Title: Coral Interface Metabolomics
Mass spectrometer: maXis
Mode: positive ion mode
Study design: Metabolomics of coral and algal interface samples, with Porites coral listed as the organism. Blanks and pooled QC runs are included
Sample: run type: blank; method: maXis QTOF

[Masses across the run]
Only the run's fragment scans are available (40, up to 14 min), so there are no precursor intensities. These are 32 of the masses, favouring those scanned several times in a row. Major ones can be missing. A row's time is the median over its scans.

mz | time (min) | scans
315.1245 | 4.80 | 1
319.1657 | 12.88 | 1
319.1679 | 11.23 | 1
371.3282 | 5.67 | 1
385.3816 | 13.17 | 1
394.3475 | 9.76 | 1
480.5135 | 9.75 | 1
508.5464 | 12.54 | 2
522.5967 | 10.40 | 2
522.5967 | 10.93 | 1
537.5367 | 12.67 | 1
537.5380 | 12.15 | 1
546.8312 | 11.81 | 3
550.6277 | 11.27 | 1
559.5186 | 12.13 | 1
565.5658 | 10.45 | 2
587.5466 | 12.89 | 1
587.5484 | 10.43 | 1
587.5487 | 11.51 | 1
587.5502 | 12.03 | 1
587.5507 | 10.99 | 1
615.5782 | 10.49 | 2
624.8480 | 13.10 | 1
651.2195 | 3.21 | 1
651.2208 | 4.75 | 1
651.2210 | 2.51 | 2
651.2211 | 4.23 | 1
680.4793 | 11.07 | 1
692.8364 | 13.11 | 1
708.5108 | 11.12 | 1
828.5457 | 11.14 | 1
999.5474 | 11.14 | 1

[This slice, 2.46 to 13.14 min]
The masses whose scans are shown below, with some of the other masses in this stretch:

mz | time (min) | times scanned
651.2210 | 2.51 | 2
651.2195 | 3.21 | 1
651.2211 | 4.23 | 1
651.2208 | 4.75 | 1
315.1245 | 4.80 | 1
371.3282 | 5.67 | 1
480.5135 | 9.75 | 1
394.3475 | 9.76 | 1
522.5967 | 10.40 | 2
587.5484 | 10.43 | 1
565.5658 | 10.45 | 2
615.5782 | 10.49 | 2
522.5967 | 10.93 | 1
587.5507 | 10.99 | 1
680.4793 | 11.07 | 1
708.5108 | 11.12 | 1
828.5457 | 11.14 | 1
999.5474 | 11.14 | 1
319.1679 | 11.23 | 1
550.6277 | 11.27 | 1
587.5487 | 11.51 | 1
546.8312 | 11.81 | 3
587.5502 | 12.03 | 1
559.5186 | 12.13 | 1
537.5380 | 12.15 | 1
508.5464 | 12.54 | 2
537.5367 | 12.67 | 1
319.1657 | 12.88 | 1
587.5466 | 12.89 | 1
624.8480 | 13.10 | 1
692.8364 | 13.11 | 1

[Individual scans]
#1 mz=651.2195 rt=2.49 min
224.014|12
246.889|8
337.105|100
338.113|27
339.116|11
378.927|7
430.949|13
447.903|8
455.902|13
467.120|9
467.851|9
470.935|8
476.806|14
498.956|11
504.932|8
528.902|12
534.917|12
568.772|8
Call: Ion formula probably C36H36NaO10+. Estimated probability 0.59.
Peak assignments:
  337.105 C18H18NaO5+
  338.113 C18H19NaO5+•

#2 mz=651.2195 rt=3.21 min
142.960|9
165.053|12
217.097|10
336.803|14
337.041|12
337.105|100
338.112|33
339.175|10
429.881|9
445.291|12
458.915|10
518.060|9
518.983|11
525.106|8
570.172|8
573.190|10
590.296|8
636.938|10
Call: Ion formula probably C36H36NaO10+. Estimated probability 0.61.
Peak assignments:
  337.105 C18H18NaO5+
  338.112 C18H19NaO5+•
  339.175 C25H23O+

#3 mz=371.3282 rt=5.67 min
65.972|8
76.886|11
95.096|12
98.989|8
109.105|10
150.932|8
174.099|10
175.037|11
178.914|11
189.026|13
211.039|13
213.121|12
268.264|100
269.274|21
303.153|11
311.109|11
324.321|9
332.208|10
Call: Ion formula probably C21H43N2O3+. This scan alone may not settle the call. Much of the strong signal is not assigned to this ion.

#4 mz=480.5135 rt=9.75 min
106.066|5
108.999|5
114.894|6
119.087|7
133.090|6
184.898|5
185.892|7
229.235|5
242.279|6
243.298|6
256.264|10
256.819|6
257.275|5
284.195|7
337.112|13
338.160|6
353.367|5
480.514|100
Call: Ion formula probably C32H66NO+. This scan alone may not settle the call.

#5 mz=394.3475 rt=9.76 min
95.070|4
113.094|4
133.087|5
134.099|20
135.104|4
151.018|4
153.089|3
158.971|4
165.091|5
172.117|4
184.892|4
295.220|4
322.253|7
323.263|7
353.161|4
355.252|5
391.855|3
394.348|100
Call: Ion formula probably C28H44N+. The call may need more than this one scan.

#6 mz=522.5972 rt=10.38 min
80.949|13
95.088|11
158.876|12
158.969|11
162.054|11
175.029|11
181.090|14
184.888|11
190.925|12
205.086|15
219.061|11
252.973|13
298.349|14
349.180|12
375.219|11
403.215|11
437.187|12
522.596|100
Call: Ion formula probably C36H76N+. This scan alone may not settle the call. Much of the strong signal is not assigned to this ion.

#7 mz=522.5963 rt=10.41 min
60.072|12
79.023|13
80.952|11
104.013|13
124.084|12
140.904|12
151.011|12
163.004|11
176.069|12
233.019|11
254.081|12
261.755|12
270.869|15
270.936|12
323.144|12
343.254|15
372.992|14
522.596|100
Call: Ion formula probably C36H76N+. Much of the strong signal is not assigned to this ion.

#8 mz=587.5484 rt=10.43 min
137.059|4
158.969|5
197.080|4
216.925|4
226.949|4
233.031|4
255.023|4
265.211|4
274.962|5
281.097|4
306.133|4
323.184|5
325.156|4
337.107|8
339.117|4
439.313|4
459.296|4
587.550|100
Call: Ion formula probably C36H72N2NaO2+. This ion alone may not settle the call.

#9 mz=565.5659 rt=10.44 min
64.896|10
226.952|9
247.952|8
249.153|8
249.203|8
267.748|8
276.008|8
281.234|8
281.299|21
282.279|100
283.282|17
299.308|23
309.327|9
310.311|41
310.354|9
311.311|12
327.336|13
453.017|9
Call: Ion formula probably C36H73N2O2+. Estimated probability 0.59.
Peak assignments:
  282.279 C18H36NO+
  309.327 C20H41N2+
  310.311 C20H40NO+
  327.336 C20H43N2O+
Chance of each structure for C36H72N2O2 [M+H]+:
  0.21 N-[2-(hexadecanoylamino)ethyl]octadecanamide, CCCCCCCCCCCCCCCCCC(=O)NCCNC(=O)CCCCCCCCCCCCCCC
  0.04 N-[4-(hexadecanoylamino)butyl]hexadecanamide, CCCCCCCCCCCCCCCC(=O)NCCCCNC(=O)CCCCCCCCCCCCCCC
  0.75 not listed

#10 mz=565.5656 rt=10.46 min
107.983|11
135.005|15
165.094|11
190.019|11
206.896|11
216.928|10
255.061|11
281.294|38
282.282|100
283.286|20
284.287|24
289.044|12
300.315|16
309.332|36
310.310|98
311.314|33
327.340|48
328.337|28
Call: Ion formula probably C36H73N2O2+.

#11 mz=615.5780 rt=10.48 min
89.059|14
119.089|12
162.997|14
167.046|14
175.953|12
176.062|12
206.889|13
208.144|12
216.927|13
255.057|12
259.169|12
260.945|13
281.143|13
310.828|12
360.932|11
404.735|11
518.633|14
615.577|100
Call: Ion formula probably C38H76N2NaO2+. This ion alone may not settle the call.

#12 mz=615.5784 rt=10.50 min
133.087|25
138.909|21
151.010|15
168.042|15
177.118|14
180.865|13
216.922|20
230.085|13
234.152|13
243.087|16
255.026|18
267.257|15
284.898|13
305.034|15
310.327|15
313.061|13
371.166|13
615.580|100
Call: Ion formula probably C38H76N2NaO2+. This ion alone may not settle the call. Much of the strong signal is not assigned to this ion.

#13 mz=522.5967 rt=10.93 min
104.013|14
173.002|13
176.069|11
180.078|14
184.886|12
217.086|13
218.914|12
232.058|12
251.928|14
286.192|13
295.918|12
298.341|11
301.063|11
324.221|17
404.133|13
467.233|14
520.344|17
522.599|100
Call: Ion formula probably C36H76N+. This scan alone may not settle the call. Much of the strong signal is not assigned to this ion.

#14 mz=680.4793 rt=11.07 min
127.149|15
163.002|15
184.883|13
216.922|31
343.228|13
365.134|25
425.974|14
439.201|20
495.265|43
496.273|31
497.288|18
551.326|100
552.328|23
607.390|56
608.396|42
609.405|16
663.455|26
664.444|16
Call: [M+NH4]+ of C42H63O4P; a weak lead is Tris(2,4-di-tert-butylphenyl)phosphate, CC(C)(C)c1ccc(OP(=O)(Oc2ccc(C(C)(C)C)cc2C(C)(C)C)Oc2ccc(C(C)(C)C)cc2C(C)(C)C)c(C(C)(C)C)c1 or something close to it.

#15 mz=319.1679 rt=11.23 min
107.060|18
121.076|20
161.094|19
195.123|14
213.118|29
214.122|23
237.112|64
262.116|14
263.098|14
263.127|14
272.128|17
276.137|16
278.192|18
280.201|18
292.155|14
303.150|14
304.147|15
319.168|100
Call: Low-mass fragments fit 121.076 C7H9N2+, 107.060 C6H7N2+.

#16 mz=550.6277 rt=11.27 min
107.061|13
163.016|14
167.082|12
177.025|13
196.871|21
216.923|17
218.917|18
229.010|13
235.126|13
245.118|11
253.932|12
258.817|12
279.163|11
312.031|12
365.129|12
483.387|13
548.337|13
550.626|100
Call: Ion formula probably C38H80N+. This scan alone may not settle the call. Much of the strong signal is not assigned to this ion.

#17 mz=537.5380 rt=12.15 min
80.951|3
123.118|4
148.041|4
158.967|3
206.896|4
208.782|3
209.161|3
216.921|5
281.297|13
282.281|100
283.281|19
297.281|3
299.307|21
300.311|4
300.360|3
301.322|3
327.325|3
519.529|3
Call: Ion C34H69N2O2+, likely [M+H]+ of C34H68N2O2; structure open. This scan alone may not settle the call. Estimated probability 0.74.
Peak assignments:
  282.281 C18H36NO+
  299.307 C18H39N2O+
Chance of each structure for C34H68N2O2 [M+H]+:
  0.26 N-[2-(hexadecanoylamino)ethyl]hexadecanamide, CCCCCCCCCCCCCCCC(=O)NCCNC(=O)CCCCCCCCCCCCCCC
  0.04 2-hexyl-N-[2-(2-hexyldecanoylamino)ethyl]decanamide, CCCCCCCCC(CCCCCC)C(=O)NCCNC(=O)C(CCCCCC)CCCCCCCC
  0.70 not listed

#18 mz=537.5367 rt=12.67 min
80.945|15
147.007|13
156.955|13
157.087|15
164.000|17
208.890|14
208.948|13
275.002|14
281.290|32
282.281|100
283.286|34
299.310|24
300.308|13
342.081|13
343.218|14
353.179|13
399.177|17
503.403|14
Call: Ion formula probably C34H69N2O2+. This scan alone may not settle the call. Much of the strong signal is not assigned to this ion.

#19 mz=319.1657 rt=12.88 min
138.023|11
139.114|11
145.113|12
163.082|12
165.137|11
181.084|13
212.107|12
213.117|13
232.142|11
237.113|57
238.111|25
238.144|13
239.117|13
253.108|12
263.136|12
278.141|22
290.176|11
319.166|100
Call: Not annotated.

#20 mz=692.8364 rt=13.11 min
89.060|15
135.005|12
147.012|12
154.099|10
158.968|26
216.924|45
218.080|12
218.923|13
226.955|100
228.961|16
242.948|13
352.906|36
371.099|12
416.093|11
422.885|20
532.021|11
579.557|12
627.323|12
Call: Reads as inorganic or metal-containing ion. Estimated probability 0.65.

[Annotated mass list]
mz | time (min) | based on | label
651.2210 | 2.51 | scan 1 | tentatively C36H36NaO10+
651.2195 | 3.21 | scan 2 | tentatively C36H36NaO10+
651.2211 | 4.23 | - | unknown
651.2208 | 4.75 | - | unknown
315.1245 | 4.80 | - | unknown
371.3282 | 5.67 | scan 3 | tentatively C21H43N2O3+ (the spectrum may be mixed)
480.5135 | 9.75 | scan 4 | tentatively C32H66NO+
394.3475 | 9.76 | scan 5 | tentatively C28H44N+
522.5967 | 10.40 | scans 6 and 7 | tentatively C36H76N+ (the spectrum may be mixed)
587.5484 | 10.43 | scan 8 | tentatively C36H72N2NaO2+
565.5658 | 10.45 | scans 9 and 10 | tentatively C36H73N2O2+
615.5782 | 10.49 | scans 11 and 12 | tentatively C38H76N2NaO2+
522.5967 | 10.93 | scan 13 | tentatively C36H76N+ (the spectrum may be mixed)
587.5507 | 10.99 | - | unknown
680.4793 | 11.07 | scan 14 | tentatively Tris(2,4-di-tert-butylphenyl)phosphate or an isomer, C42H63O4P [M+NH4]+, usually a lab contaminant
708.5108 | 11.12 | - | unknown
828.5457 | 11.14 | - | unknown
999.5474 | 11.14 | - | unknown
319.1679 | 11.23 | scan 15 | unknown
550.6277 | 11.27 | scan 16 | tentatively C38H80N+ (the spectrum may be mixed)
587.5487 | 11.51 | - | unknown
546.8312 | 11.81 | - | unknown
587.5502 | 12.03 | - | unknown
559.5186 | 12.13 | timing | probably [M+Na]+ of the molecule that gives 537.5380 (C34H68N2O2)
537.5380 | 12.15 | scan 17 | probably C34H68N2O2 [M+H]+
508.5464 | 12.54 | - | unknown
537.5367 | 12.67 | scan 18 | tentatively C34H69N2O2+ (the spectrum may be mixed)
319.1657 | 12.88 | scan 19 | unknown
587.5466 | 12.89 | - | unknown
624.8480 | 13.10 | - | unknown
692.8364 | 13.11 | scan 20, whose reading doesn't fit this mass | unknown

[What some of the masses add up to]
- At 12.15 min, 2 masses probably come from one molecule, C34H68N2O2: 537.5380 [M+H]+ and 559.5186 [M+Na]+.